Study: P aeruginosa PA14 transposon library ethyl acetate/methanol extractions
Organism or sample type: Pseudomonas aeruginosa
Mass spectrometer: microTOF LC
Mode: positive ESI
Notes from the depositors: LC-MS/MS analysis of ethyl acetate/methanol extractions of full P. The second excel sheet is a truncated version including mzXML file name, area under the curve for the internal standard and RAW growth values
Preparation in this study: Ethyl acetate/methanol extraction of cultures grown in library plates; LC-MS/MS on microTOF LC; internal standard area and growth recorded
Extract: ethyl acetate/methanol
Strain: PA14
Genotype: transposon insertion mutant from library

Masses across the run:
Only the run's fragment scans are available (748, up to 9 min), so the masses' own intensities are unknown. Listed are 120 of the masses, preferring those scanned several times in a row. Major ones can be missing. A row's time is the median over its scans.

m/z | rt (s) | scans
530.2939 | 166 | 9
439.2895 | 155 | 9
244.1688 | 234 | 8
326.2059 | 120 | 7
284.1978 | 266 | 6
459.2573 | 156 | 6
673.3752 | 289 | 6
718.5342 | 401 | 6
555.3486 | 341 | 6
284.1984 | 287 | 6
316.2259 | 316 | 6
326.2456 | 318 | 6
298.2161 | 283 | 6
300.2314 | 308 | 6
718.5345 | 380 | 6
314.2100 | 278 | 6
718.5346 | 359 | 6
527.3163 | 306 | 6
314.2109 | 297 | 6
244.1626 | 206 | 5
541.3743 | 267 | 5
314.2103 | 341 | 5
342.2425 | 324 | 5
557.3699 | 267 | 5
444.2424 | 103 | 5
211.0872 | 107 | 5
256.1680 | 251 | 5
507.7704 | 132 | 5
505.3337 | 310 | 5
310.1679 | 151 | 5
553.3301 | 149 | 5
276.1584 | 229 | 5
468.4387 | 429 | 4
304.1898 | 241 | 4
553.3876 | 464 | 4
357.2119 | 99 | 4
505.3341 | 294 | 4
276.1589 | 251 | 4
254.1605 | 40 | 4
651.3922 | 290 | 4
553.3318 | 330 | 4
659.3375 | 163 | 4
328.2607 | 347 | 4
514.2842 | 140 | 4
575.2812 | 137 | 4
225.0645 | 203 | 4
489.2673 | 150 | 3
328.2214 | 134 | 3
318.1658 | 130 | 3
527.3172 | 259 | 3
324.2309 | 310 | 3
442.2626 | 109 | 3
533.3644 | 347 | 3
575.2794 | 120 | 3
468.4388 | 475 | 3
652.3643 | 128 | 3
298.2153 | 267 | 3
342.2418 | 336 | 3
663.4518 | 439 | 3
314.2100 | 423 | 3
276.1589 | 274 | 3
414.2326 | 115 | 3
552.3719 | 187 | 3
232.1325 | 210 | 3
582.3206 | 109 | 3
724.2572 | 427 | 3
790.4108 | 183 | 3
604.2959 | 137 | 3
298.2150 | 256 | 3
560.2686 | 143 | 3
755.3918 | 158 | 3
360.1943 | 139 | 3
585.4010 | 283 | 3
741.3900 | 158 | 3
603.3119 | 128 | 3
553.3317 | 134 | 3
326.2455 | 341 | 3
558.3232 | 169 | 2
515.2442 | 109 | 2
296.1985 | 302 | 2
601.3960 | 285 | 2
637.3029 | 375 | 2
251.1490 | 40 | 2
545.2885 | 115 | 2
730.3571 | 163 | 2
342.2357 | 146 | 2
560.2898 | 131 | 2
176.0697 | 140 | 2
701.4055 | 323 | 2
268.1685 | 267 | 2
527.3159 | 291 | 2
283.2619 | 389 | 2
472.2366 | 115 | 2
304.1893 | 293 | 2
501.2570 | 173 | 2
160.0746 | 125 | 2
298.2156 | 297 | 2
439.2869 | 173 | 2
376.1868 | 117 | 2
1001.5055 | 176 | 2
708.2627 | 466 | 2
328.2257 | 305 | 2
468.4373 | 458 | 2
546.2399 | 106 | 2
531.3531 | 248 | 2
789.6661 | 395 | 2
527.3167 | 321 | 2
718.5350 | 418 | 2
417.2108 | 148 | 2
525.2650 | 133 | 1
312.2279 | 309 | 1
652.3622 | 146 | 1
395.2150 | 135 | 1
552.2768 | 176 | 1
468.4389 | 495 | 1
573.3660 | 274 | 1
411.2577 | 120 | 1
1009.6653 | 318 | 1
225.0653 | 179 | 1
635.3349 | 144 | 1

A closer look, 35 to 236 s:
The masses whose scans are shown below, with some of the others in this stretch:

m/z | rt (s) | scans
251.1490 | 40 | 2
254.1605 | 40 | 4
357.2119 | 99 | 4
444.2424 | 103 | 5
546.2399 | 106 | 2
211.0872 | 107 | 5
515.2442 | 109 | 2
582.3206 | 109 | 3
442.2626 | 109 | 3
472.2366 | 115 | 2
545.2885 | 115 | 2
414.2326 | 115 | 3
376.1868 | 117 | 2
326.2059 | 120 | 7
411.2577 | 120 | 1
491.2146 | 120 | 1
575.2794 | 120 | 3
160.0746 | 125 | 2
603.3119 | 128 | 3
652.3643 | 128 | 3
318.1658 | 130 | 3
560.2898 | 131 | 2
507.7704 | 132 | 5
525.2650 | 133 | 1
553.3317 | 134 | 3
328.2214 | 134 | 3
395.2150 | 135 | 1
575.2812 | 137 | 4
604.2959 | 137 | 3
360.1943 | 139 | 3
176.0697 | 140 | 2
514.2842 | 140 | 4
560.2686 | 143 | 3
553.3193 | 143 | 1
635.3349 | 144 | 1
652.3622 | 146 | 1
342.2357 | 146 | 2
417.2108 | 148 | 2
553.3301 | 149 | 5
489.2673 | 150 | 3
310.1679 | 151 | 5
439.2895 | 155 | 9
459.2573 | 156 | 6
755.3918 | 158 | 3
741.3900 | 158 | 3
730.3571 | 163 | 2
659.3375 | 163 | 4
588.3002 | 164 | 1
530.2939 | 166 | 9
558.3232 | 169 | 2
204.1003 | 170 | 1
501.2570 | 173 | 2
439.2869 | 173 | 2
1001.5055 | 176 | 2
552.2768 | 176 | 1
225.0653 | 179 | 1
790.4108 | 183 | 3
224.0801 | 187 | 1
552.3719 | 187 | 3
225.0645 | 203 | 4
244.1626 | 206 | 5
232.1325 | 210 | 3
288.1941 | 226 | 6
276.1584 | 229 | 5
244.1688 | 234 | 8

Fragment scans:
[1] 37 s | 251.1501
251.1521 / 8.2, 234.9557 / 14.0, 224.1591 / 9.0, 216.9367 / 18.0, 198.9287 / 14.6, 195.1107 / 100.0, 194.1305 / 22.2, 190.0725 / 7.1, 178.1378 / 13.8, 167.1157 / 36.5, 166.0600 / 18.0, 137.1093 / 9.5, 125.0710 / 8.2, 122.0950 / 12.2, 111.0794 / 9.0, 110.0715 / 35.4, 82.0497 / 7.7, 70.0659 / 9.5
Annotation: Likely formula C12H18N4O2 ([M+H]+, ion C12H19N4O2+). Likely class: Carboxylic acids and derivatives.
Assigned peaks:
- 70.0659: C4H8N+
- 110.0715: C5H8N3+
- 111.0794: C7H11O+
- 122.0950: C8H12N+
- 125.0710: C6H9N2O+
- 166.0600: C7H8N3O2+ (C5H11N lost)
- 195.1107: C10H15N2O2+ (C2H4N2 lost)
- 251.1521: C12H19N4O2+ (precursor)
Chance of each structure for C12H18N4O2 [M+H]+:
- Cyclo(histidyl-leucyl), CC(C)CC1NC(=O)C(Cc2cnc[nH]2)NC1=O: 0.37
- none of these: 0.63

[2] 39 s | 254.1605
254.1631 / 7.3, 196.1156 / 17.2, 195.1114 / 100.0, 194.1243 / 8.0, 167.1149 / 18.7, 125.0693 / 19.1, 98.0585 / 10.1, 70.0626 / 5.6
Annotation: [M+H]+ of C11H19N5O2; a weak lead is Verpacamide A, NC(N)=NCCCC1NC(=O)C2CCCN2C1=O or something close to it. Likely class: Carboxylic acids and derivatives.

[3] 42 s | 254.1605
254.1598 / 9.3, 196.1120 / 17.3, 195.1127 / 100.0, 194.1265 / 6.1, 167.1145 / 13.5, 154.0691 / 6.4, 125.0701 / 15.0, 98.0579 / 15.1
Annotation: [M+H]+ of C11H19N5O2; a weak lead is Verpacamide A, NC(N)=NCCCC1NC(=O)C2CCCN2C1=O or something close to it. Likely class: Carboxylic acids and derivatives.
Assigned peaks:
- 125.0701: C6H9N2O+
- 194.1265: C10H16N3O+ (CH4N2O lost)
- 195.1127: C10H15N2O2+ (CH5N3 lost)
- 254.1598: C11H20N5O2+ (precursor)

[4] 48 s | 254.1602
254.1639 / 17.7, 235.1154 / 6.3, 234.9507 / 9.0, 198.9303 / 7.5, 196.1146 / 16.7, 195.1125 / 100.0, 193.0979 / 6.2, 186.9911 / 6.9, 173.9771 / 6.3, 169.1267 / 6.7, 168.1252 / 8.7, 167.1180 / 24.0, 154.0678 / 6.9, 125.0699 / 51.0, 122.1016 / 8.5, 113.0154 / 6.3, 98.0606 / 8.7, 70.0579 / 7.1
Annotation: [M+H]+ of C11H19N5O2; a weak lead is Verpacamide A, NC(N)=NCCCC1NC(=O)C2CCCN2C1=O or something close to it. Likely class: Carboxylic acids and derivatives.
Assigned peaks:
- 98.0606: C5H8NO+
- 125.0699: C6H9N2O+
- 167.1180: C9H15N2O+ (C2H5N3O lost)
- 168.1252: C7H14N5+ (C4H6O2 lost)
- 193.0979: C10H13N2O2+ (CH7N3 lost)
- 195.1125: C10H15N2O2+ (CH5N3 lost)
- 254.1639: C11H20N5O2+ (precursor)

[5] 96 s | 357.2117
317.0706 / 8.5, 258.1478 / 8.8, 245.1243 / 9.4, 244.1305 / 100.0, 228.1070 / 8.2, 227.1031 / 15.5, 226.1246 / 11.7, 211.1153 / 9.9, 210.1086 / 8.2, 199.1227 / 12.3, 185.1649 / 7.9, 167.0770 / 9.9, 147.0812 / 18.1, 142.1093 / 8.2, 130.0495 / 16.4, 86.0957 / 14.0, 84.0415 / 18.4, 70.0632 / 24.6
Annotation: Likely formula C16H28N4O5 ([M+H]+, ion C16H29N4O5+). This scan alone may not settle the call.
Assigned peaks:
- 86.0957: C5H12N+
- 130.0495: C5H8NO3+
- 147.0812: C10H11O+
- 185.1649: C10H21N2O+
- 199.1227: C13H15N2+
- 210.1086: C6H16N3O5+
- 226.1246: C15H16NO+
- 227.1031: C10H15N2O4+
- 245.1243: C9H17N4O4+
Chance of each structure for C16H28N4O5 [M+H]+:
- Ile-Pro-Gln, CCC(C)C(N)C(=O)N1CCCC1C(=O)NC(CCC(N)=O)C(=O)O: 0.10
- Leu-Pro-Gln, CC(C)CC(N)C(=O)N1CCCC1C(=O)NC(CCC(N)=O)C(=O)O: 0.07
- none of these: 0.83

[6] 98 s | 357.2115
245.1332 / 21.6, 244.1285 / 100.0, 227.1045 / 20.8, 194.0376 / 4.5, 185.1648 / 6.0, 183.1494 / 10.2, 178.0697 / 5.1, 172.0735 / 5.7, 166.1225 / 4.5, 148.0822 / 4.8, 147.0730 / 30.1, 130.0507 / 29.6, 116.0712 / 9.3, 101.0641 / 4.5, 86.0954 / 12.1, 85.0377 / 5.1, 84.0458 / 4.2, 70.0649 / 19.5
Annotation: [M+H]+ of C16H28N4O5; a weak lead is Ile-Pro-Gln, CCC(C)C(N)C(=O)N1CCCC1C(=O)NC(CCC(N)=O)C(=O)O or something close to it.
Assigned peaks:
- 70.0649: C4H8N+
- 84.0458: C4H6NO+
- 85.0377: C3H5N2O+
- 86.0954: C5H12N+
- 116.0712: C5H10NO2+
- 130.0507: C5H8NO3+
- 166.1225: C10H16NO+
- 178.0697: C6H12NO5+
- 183.1494: C10H19N2O+
- 185.1648: C10H21N2O+
- 244.1285: C10H18N3O4+
Chance of each structure for C16H28N4O5 [M+H]+:
- Ile-Pro-Gln, CCC(C)C(N)C(=O)N1CCCC1C(=O)NC(CCC(N)=O)C(=O)O: 0.38
- Leu-Pro-Gln, CC(C)CC(N)C(=O)N1CCCC1C(=O)NC(CCC(N)=O)C(=O)O: 0.20
- none of these: 0.42

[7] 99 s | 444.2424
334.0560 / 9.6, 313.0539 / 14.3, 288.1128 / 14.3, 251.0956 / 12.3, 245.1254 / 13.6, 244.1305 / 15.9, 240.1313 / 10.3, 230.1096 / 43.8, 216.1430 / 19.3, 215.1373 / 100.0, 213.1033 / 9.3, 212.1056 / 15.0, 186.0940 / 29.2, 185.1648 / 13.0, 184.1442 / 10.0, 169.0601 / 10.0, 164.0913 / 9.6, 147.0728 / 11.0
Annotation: Likely formula C19H33N5O7 ([M+H]+, ion C19H34N5O7+). This scan alone may not settle the call.
Assigned peaks:
- 169.0601: C7H9N2O3+
- 184.1442: C9H18N3O+
- 185.1648: C10H21N2O+
- 213.1033: C13H13N2O+
- 240.1313: C6H18N5O5+
- 245.1254: C9H17N4O4+
- 251.0956: C7H15N4O6+
Chance of each structure for C19H33N5O7 [M+H]+:
- CC(C)C(NC(=O)C1CCCN1C(=O)C(NC(=O)C(N)CCC(N)=O)C(C)O)C(=O)O (in silico): 0.10
- none of these: 0.90

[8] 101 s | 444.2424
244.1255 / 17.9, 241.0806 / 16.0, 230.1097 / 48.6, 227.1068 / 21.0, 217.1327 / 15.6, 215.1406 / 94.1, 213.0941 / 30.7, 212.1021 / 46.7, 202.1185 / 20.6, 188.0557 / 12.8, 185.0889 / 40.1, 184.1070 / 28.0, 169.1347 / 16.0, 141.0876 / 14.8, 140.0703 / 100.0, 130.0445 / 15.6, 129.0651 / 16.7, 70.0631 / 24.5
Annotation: Likely formula C19H33N5O7 ([M+H]+, ion C19H34N5O7+). This scan alone may not settle the call.
Assigned peaks:
- 129.0651: C5H9N2O2+
- 140.0703: C7H10NO2+
- 169.1347: C9H17N2O+
- 184.1070: C8H14N3O2+
- 202.1185: C8H16N3O3+
- 212.1021: C9H14N3O3+
- 217.1327: C13H17N2O+
- 227.1068: C15H15O2+
- 244.1255: C5H18N5O6+

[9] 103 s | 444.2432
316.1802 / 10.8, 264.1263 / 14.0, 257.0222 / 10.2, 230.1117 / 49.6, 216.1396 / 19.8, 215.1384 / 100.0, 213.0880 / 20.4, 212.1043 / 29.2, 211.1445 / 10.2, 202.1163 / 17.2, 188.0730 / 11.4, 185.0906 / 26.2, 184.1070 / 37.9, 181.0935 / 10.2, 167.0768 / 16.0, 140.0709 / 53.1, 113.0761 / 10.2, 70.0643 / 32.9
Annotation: Likely formula C19H33N5O7 ([M+H]+, ion C19H34N5O7+). This scan alone may not settle the call.
Assigned peaks:
- 70.0643: C4H8N+
- 140.0709: C7H10NO2+
- 181.0935: C4H13N4O4+
- 184.1070: C8H14N3O2+
- 202.1163: C8H16N3O3+
- 211.1445: C11H19N2O2+
- 213.0880: C9H13N2O4+
- 215.1384: C10H19N2O3+

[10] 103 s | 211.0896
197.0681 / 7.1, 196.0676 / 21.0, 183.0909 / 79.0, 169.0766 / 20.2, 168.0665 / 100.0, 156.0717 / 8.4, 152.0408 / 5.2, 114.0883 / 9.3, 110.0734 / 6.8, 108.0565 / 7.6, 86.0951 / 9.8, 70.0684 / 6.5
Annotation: Likely Pyocyanin, C[n+]1c2ccccc2nc2c([O-])cccc21 (C13H10N2O, [M+H]+). Likely class: Diazanaphthalenes.
Assigned peaks:
- 169.0766: C11H9N2+ (C2H2O lost)
- 183.0909: C12H11N2+ (CO lost)
Chance of each structure for C13H10N2O [M+H]+:
- Pyocyanin, C[n+]1c2ccccc2nc2c([O-])cccc21: 0.87
- none of these: 0.13

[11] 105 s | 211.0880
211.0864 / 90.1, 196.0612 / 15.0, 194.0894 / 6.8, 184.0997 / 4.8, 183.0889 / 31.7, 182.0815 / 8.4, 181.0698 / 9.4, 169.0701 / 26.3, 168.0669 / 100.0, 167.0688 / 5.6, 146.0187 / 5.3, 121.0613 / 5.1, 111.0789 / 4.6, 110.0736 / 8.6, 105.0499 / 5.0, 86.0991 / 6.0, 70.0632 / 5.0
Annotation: Tentative composition C13H11N2O+. This scan alone may not settle the call.
Chance of each structure:
- Pyocyanin, C[n+]1c2ccccc2nc2c([O-])cccc21 as [M+H]+: 0.38
- C[n+]1c2ccccc2nc2cc(O)ccc21 as [M]+: 0.05
- none of these: 0.57

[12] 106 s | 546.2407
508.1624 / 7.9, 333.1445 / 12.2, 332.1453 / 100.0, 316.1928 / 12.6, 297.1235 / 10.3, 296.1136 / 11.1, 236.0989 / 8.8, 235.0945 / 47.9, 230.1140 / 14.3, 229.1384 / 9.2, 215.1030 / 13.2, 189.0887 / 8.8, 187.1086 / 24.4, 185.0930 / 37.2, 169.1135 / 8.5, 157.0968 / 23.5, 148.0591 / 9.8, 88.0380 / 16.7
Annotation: Likely formula C22H35N5O11 ([M+H]+, ion C22H36N5O11+). Likely class: Polypeptides. This scan alone may not settle the call.
Assigned peaks:
- 157.0968: C7H13N2O2+
- 185.0930: C8H13N2O3+
- 187.1086: C8H15N2O3+
- 215.1030: C9H15N2O4+
- 230.1140: C9H16N3O4+
- 297.1235: C17H17N2O3+
- 316.1928: C19H26NO3+
- 333.1445: C17H21N2O5+
Chance of each structure for C22H35N5O11 [M+H]+:
- CC(C)C(NC(=O)C(N)CC(=O)O)C(=O)N1CCCC1C(=O)NC(CO)C(=O)NC(CCC(=O)O)C(=O)O (in silico): 0.17
- none of these: 0.83

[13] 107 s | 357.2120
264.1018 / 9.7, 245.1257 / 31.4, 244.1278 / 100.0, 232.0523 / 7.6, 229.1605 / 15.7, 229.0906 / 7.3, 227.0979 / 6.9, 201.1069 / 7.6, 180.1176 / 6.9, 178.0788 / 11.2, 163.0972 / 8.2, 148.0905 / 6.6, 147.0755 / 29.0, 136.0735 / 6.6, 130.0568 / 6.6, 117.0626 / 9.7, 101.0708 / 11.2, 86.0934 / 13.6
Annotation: Likely formula C16H28N4O5 ([M+H]+, ion C16H29N4O5+). This scan alone may not settle the call.
Assigned peaks:
- 101.0708: C4H9N2O+
- 147.0755: C5H11N2O3+
- 229.0906: C8H13N4O4+
- 244.1278: C10H18N3O4+
Chance of each structure for C16H28N4O5 [M+H]+:
- Ile-Pro-Gln, CCC(C)C(N)C(=O)N1CCCC1C(=O)NC(CCC(N)=O)C(=O)O: 0.10
- Leu-Pro-Gln, CC(C)CC(N)C(=O)N1CCCC1C(=O)NC(CCC(N)=O)C(=O)O: 0.07
- none of these: 0.83

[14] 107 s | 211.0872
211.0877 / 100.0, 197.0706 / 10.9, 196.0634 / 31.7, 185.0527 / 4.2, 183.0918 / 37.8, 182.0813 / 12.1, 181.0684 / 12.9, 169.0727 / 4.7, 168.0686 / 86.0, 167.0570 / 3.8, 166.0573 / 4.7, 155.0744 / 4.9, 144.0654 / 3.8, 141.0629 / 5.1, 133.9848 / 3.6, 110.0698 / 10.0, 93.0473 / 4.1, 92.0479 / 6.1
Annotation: Likely Pyocyanin, C[n+]1c2ccccc2nc2c([O-])cccc21 (C13H10N2O, [M+H]+). Likely class: Diazanaphthalenes.
Assigned peaks:
- 92.0479: C6H6N+
- 183.0918: C12H11N2+ (CO lost)
- 197.0706: C12H9N2O+ (CH2 lost)
- 211.0877: C13H11N2O+ (precursor)
Chance of each structure for C13H10N2O [M+H]+:
- Pyocyanin, C[n+]1c2ccccc2nc2c([O-])cccc21: 0.87
- none of these: 0.13

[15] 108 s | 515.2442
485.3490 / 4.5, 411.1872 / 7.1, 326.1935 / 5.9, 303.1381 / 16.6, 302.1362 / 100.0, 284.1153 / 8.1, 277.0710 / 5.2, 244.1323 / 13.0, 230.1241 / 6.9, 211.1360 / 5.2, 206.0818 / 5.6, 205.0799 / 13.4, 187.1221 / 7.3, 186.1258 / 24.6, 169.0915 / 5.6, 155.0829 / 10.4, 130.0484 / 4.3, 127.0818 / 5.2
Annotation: Likely formula C21H34N6O9 ([M+H]+, ion C21H35N6O9+). Likely class: Carboxylic acids and derivatives. This scan alone may not settle the call.
Assigned peaks:
- 155.0829: C7H11N2O2+
- 187.1221: C12H15N2+
- 230.1241: C8H16N5O3+
- 244.1323: C15H18NO2+
- 284.1153: C13H18NO6+
Chance of each structure for C21H34N6O9 [M+H]+:
- CC(C)C(NC(=O)C(N)CC(N)=O)C(=O)N1CCCC1C(=O)NCC(=O)NC(CCC(=O)O)C(=O)O (in silico): 0.17
- none of these: 0.83

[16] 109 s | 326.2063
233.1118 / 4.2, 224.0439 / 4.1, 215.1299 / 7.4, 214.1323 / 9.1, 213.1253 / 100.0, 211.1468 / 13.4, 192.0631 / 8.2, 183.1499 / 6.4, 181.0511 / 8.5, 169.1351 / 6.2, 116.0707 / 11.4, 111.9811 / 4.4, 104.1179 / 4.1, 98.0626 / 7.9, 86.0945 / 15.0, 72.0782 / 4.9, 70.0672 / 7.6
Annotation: Likely formula C16H27N3O4 ([M+H]+, ion C16H28N3O4+).
Assigned peaks:
- 86.0945: C5H12N+
- 104.1179: C4H14N3+
- 116.0707: C5H10NO2+
- 169.1351: C9H17N2O+
- 181.0511: C9H9O4+
- 183.1499: C10H19N2O+
- 214.1323: C13H16N3+
Chance of each structure for C16H27N3O4 [M+H]+:
- Ile-Pro-Pro, CCC(C)C(N)C(=O)N1CCCC1C(=O)N1CCCC1C(=O)O: 0.33
- Leu-Pro-Pro, CC(C)CC(N)C(=O)N1CCCC1C(=O)N1CCCC1C(=O)O: 0.32
- none of these: 0.35

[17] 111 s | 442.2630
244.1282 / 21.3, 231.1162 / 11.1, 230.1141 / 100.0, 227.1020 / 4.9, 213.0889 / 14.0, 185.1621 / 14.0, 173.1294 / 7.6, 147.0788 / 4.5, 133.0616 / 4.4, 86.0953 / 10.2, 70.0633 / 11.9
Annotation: Likely formula C20H35N5O6 ([M+H]+, ion C20H36N5O6+).
Assigned peaks:
- 70.0633: C4H8N+
- 86.0953: C5H12N+
- 133.0616: C4H9N2O3+
- 173.1294: C8H17N2O2+
- 227.1020: C10H15N2O4+
- 230.1141: C9H16N3O4+
- 244.1282: C10H18N3O4+
Chance of each structure for C20H35N5O6 [M+H]+:
- CCC(C)C(N)C(=O)NC(C(=O)N1CCCC1C(=O)NC(CC(N)=O)C(=O)O)C(C)C (in silico): 0.10
- CC(C)CC(N)C(=O)NC(C(=O)N1CCCC1C(=O)NC(CC(N)=O)C(=O)O)C(C)C (in silico): 0.05
- none of these: 0.85

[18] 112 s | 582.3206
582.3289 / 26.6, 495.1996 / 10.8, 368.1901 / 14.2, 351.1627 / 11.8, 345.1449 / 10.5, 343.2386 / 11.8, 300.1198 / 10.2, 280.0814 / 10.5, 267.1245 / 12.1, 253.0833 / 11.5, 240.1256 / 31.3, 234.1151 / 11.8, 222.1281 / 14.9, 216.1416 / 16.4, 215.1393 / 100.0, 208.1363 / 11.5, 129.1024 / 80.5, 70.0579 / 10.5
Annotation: Likely formula C26H43N7O8 ([M+H]+, ion C26H44N7O8+). This scan alone may not settle the call.
Assigned peaks:
- 129.1024: C6H13N2O+
- 215.1393: C10H19N2O3+
- 222.1281: C16H16N+
- 343.2386: C21H31N2O2+
- 582.3289: C26H44N7O8+ (precursor)

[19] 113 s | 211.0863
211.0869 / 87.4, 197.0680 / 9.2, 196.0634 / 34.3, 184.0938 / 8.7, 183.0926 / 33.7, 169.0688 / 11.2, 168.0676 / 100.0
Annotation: Likely Pyocyanin, C[n+]1c2ccccc2nc2c([O-])cccc21 (C13H10N2O, [M+H]+). Likely class: Diazanaphthalenes.
Assigned peaks:
- 183.0926: C12H11N2+ (CO lost)
- 211.0869: C13H11N2O+ (precursor)
Chance of each structure for C13H10N2O [M+H]+:
- Pyocyanin, C[n+]1c2ccccc2nc2c([O-])cccc21: 0.89
- none of these: 0.11

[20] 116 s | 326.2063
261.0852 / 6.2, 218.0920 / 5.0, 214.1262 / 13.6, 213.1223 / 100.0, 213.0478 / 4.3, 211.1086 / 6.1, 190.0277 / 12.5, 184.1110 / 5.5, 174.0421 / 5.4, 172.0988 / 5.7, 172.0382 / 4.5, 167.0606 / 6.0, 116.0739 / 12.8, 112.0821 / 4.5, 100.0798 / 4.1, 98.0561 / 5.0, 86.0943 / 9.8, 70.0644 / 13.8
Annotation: Likely formula C16H27N3O4 ([M+H]+, ion C16H28N3O4+). This scan alone may not settle the call.
Assigned peaks:
- 70.0644: C4H8N+
- 167.0606: C11H7N2+
- 172.0382: C10H6NO2+
- 184.1110: C13H14N+
- 211.1086: C10H15N2O3+
- 213.1223: C10H17N2O3+
Chance of each structure for C16H27N3O4 [M+H]+:
- Ile-Pro-Pro, CCC(C)C(N)C(=O)N1CCCC1C(=O)N1CCCC1C(=O)O: 0.22
- Leu-Pro-Pro, CC(C)CC(N)C(=O)N1CCCC1C(=O)N1CCCC1C(=O)O: 0.22
- none of these: 0.56

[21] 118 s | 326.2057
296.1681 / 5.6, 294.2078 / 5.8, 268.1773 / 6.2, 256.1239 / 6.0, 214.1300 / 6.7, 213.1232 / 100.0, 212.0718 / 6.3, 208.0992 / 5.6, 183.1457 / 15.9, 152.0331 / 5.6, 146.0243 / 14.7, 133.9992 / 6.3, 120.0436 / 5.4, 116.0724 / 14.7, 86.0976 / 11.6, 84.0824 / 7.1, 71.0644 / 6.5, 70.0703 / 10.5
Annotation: Tentative composition C16H28N3O4+.
Assigned peaks:
- 84.0824: C5H10N+
- 86.0976: C5H12N+
- 116.0724: C5H10NO2+
- 120.0436: C7H6NO+
- 152.0331: C7H6NO3+
- 213.1232: C10H17N2O3+
Chance of each structure for C16H27N3O4 [M+H]+:
- Ile-Pro-Pro, CCC(C)C(N)C(=O)N1CCCC1C(=O)N1CCCC1C(=O)O: 0.38
- Leu-Pro-Pro, CC(C)CC(N)C(=O)N1CCCC1C(=O)N1CCCC1C(=O)O: 0.13
- none of these: 0.49

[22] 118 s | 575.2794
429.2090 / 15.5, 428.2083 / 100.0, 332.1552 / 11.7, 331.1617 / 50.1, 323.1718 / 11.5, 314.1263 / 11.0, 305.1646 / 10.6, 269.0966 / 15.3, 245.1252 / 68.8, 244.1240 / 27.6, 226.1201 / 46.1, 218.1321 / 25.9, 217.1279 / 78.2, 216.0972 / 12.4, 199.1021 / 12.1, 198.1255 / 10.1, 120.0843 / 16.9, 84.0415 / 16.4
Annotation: Tentative composition C27H39N6O8+. This scan alone may not settle the call.
Assigned peaks:
- 199.1021: C4H15N4O5+
- 216.0972: C8H14N3O4+
- 217.1279: C8H17N4O3+
- 244.1240: C5H18N5O6+
- 245.1252: C9H17N4O4+
- 305.1646: C20H21N2O+
- 332.1552: C12H22N5O6+
Chance of each structure for C27H38N6O8 [M+H]+:
- NC(=O)CCC(NC(=O)C1CCCN1C(=O)C1CCCN1C(=O)C(N)Cc1ccccc1)C(=O)NC(CO)C(=O)O: 0.48
- none of these: 0.52

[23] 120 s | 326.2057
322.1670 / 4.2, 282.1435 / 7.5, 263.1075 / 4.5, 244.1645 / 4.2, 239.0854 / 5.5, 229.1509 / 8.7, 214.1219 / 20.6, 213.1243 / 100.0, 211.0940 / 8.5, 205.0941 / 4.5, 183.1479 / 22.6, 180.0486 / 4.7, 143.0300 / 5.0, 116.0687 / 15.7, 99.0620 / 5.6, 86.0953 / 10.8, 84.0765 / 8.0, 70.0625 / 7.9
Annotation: Likely formula C16H27N3O4 ([M+H]+, ion C16H28N3O4+).
Assigned peaks:
- 86.0953: C5H12N+
- 116.0687: C5H10NO2+
- 183.1479: C10H19N2O+
- 213.1243: C10H17N2O3+
- 214.1219: C14H16NO+
- 244.1645: C11H22N3O3+ (C5H6O lost)
- 282.1435: C13H20N3O4+ (C3H8 lost)
Chance of each structure for C16H27N3O4 [M+H]+:
- Ile-Pro-Pro, CCC(C)C(N)C(=O)N1CCCC1C(=O)N1CCCC1C(=O)O: 0.33
- Leu-Pro-Pro, CC(C)CC(N)C(=O)N1CCCC1C(=O)N1CCCC1C(=O)O: 0.31
- none of these: 0.36

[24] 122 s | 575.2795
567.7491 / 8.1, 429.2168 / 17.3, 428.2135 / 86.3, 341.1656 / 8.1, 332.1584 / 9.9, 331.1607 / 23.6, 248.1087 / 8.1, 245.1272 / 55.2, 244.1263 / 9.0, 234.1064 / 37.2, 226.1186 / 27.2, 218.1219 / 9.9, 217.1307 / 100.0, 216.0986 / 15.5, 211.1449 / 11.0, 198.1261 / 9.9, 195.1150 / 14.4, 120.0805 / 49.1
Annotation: Likely NC(=O)CCC(NC(=O)C1CCCN1C(=O)C1CCCN1C(=O)C(N)Cc1ccccc1)C(=O)NC(CO)C(=O)O or a close isomer (C27H38N6O8, [M+H]+). Likely class: Polypeptides.
Assigned peaks:
- 120.0805: C8H10N+
- 198.1261: C14H16N+
- 211.1449: C11H19N2O2+
- 216.0986: C8H14N3O4+
- 217.1307: C8H17N4O3+
- 226.1186: C10H16N3O3+
- 234.1064: C8H16N3O5+
- 248.1087: C17H14NO+
- 341.1656: C11H25N4O8+

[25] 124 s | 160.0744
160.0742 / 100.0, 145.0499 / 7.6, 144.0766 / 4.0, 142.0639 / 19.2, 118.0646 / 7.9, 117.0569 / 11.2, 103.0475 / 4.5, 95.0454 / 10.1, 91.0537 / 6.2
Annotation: Likely formula C10H9NO ([M+H]+, ion C10H10NO+).
Assigned peaks:
- 91.0537: C7H7+ (C3H3NO lost)
- 118.0646: C8H8N+ (C2H2O lost)
- 142.0639: C10H8N+ (H2O lost)
- 160.0742: C10H10NO+ (precursor)
Chance of each structure for C10H9NO [M+H]+:
- 1-[2-(ethenylideneamino)phenyl]ethanone, C=C=Nc1ccccc1C(C)=O: 0.14
- Hydroxymethylquinoline, Cc1cc(O)c2ccccc2n1: 0.06
- 3-Ethylidene-1,3-dihydroindol-2-one, CC=C1C(=O)Nc2ccccc21: 0.03
- none of these: 0.77

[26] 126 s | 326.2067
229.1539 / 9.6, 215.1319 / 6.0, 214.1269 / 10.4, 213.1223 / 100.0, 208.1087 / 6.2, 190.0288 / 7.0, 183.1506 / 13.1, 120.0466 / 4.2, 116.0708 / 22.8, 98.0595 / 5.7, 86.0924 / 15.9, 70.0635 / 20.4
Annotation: [M+H]+ of C16H27N3O4; a weak lead is Ile-Pro-Pro, CCC(C)C(N)C(=O)N1CCCC1C(=O)N1CCCC1C(=O)O or something close to it. Likely class: Polypeptides.
Assigned peaks:
- 70.0635: C4H8N+
- 98.0595: C5H8NO+
- 116.0708: C5H10NO2+
- 183.1506: C10H19N2O+
- 208.1087: C10H14N3O2+
- 213.1223: C10H17N2O3+
- 229.1539: C11H21N2O3+ (C5H7NO lost)
Chance of each structure for C16H27N3O4 [M+H]+:
- Ile-Pro-Pro, CCC(C)C(N)C(=O)N1CCCC1C(=O)N1CCCC1C(=O)O: 0.37
- Leu-Pro-Pro, CC(C)CC(N)C(=O)N1CCCC1C(=O)N1CCCC1C(=O)O: 0.30
- none of these: 0.33

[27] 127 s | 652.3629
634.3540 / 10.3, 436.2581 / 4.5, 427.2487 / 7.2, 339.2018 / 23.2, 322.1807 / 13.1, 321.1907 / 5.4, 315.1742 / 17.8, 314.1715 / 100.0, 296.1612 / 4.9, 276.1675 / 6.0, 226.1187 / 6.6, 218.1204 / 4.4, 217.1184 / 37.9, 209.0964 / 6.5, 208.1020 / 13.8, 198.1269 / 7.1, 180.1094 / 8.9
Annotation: Likely formula C30H49N7O9 ([M+H]+, ion C30H50N7O9+). Likely class: Polypeptides.
Assigned peaks:
- 198.1269: C14H16N+
- 208.1020: C5H14N5O4+
- 209.0964: C15H13O+
- 226.1187: C10H16N3O3+
- 634.3540: C30H48N7O8+ (H2O lost)
Chance of each structure for C30H49N7O9 [M+H]+:
- CC(C)CC(NC(=O)C1CCCN1C(=O)C(N)CCC(N)=O)C(=O)N1CCCC1C(=O)N1CCCC1C(=O)NC(C(=O)O)C(C)O (in silico): 0.13
- none of these: 0.87

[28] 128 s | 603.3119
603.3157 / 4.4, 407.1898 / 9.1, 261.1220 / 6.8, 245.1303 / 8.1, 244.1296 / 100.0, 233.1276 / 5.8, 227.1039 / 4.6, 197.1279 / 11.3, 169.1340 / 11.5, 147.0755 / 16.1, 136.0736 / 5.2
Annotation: Likely CC(C)C(N)C(=O)N1CCCC1C(=O)NC(Cc1ccc(O)cc1)C(=O)N1CCCC1C(=O)NC(CCC(N)=O)C(=O)O or a close isomer (C29H42N6O8, [M+H]+). Likely class: Polypeptides.
Assigned peaks:
- 147.0755: C5H11N2O3+
- 169.1340: C9H17N2O+
- 197.1279: C10H17N2O2+
- 233.1276: C13H17N2O2+
- 244.1296: C10H18N3O4+
- 603.3157: C29H43N6O8+ (precursor)

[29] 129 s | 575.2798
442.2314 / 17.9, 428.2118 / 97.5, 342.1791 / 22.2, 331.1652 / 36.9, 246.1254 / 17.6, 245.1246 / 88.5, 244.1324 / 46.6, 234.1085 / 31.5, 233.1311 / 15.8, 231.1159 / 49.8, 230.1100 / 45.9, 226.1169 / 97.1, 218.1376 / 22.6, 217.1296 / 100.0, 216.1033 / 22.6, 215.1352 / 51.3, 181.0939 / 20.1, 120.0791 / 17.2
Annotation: Tentative composition C27H39N6O8+. This scan alone may not settle the call.
Assigned peaks:
- 120.0791: C8H10N+
- 181.0939: C4H13N4O4+
- 216.1033: C13H14NO2+
- 217.1296: C8H17N4O3+
- 231.1159: C18H15+
- 234.1085: C8H16N3O5+
- 244.1324: C15H18NO2+
- 245.1246: C9H17N4O4+
Chance of each structure for C27H38N6O8 [M+H]+:
- NC(=O)CCC(NC(=O)C1CCCN1C(=O)C1CCCN1C(=O)C(N)Cc1ccccc1)C(=O)NC(CO)C(=O)O: 0.24
- none of these: 0.76

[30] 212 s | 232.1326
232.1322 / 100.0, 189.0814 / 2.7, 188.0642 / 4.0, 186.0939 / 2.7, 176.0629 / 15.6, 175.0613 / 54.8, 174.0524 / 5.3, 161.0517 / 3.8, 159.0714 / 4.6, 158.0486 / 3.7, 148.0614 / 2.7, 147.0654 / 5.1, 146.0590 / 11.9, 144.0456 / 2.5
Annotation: Likely formula C14H17NO2 ([M+H]+, ion C14H18NO2+). This scan alone may not settle the call.
Assigned peaks:
- 144.0456: C9H6NO+ (C5H12O lost)
- 146.0590: C9H8NO+ (C5H10O lost)
- 232.1322: C14H18NO2+ (precursor)

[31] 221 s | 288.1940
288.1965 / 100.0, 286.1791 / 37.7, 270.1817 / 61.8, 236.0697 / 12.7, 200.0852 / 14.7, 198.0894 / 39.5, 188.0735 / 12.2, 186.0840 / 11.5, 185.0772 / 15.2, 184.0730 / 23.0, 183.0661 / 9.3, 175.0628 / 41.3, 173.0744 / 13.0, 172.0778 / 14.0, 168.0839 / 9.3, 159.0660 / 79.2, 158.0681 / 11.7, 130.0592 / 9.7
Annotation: Tentative composition C18H26NO2+. This scan alone may not settle the call.

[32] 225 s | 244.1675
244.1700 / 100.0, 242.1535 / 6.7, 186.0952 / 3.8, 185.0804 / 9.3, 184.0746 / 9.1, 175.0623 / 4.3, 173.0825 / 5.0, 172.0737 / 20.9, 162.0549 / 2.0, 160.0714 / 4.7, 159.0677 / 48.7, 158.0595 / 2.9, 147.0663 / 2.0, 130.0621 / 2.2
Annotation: Likely HHQ, CCCCCCCc1cc(=O)c2ccccc2[nH]1 (C16H21NO, [M+H]+). Likely class: Quinolines and derivatives.
Assigned peaks:
- 158.0595: C10H8NO+ (C6H14 lost)
- 172.0737: C11H10NO+ (C5H12 lost)
- 244.1700: C16H22NO+ (precursor)
Chance of each structure for C16H21NO [M+H]+:
- HHQ, CCCCCCCc1cc(=O)c2ccccc2[nH]1: 0.85
- none of these: 0.15

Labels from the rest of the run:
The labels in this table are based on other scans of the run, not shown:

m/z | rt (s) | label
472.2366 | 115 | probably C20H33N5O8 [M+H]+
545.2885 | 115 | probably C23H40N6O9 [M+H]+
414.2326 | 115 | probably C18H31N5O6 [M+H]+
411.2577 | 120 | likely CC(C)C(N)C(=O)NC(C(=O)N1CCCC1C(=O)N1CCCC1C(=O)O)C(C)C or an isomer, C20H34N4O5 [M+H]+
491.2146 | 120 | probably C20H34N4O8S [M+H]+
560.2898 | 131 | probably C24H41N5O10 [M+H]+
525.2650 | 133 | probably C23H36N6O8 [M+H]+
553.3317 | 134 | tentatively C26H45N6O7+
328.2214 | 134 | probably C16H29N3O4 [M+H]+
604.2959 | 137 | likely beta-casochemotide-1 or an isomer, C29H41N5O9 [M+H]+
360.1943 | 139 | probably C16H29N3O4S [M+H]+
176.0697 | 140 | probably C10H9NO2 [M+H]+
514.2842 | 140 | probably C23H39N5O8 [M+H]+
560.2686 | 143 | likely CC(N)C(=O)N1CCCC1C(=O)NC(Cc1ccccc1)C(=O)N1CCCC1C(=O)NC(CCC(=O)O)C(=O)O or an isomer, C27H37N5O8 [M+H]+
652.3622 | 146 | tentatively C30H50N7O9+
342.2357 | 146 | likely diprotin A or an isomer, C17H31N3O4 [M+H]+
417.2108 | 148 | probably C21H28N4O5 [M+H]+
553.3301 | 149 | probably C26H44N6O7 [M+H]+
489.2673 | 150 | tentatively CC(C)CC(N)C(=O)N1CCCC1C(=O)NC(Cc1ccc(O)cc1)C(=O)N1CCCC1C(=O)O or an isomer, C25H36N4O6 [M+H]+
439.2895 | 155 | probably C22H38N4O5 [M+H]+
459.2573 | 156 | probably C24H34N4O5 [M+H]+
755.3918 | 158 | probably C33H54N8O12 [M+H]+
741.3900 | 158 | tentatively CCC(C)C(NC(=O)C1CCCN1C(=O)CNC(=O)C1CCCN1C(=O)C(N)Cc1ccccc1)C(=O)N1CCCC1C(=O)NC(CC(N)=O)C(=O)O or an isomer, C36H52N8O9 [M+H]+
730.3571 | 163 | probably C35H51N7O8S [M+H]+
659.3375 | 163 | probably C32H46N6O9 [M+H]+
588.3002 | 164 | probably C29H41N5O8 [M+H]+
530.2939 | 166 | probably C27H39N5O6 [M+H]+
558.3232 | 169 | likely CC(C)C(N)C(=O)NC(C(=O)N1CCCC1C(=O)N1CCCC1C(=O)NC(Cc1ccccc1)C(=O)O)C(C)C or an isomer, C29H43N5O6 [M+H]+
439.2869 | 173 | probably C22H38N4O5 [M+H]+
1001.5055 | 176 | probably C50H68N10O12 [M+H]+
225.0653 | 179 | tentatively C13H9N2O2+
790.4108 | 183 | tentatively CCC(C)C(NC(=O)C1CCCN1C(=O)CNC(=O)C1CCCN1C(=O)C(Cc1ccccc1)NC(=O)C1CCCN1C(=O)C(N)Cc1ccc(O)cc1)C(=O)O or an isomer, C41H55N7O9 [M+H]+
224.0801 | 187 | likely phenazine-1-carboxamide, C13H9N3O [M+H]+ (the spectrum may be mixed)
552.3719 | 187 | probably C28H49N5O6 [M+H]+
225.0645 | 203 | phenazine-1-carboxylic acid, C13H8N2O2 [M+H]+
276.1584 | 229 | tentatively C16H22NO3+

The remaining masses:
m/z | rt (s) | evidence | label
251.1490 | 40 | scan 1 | probably C12H18N4O2 [M+H]+
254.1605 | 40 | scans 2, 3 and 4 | tentatively Verpacamide A or an isomer, C11H19N5O2 [M+H]+
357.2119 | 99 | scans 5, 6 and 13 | tentatively Ile-Pro-Gln or an isomer, C16H28N4O5 [M+H]+
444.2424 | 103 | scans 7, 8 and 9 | probably C19H33N5O7 [M+H]+
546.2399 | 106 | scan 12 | probably C22H35N5O11 [M+H]+
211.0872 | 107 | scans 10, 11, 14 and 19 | likely Pyocyanin, C13H10N2O [M+H]+
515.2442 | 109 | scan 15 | probably C21H34N6O9 [M+H]+
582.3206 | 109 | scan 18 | probably C26H43N7O8 [M+H]+
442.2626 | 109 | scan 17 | probably C20H35N5O6 [M+H]+
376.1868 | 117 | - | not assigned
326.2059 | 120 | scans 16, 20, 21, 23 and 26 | tentatively Ile-Pro-Pro or an isomer, C16H27N3O4 [M+H]+
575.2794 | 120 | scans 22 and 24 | likely NC(=O)CCC(NC(=O)C1CCCN1C(=O)C1CCCN1C(=O)C(N)Cc1ccccc1)C(=O)NC(CO)C(=O)O or an isomer, C27H38N6O8 [M+H]+
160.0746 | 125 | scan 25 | probably C10H9NO [M+H]+
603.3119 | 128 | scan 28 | likely CC(C)C(N)C(=O)N1CCCC1C(=O)NC(Cc1ccc(O)cc1)C(=O)N1CCCC1C(=O)NC(CCC(N)=O)C(=O)O or an isomer, C29H42N6O8 [M+H]+
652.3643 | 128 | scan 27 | probably C30H49N7O9 [M+H]+
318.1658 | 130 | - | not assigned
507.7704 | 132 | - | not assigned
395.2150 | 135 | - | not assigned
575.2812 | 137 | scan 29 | tentatively C27H39N6O8+
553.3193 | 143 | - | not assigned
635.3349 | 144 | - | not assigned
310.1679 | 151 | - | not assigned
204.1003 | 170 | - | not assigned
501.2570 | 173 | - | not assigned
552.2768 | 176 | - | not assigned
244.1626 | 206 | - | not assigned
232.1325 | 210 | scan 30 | probably C14H17NO2 [M+H]+
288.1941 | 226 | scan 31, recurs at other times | tentatively C18H26NO2+ (perhaps background, or a peak's tail)
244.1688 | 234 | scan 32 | likely HHQ, C16H21NO [M+H]+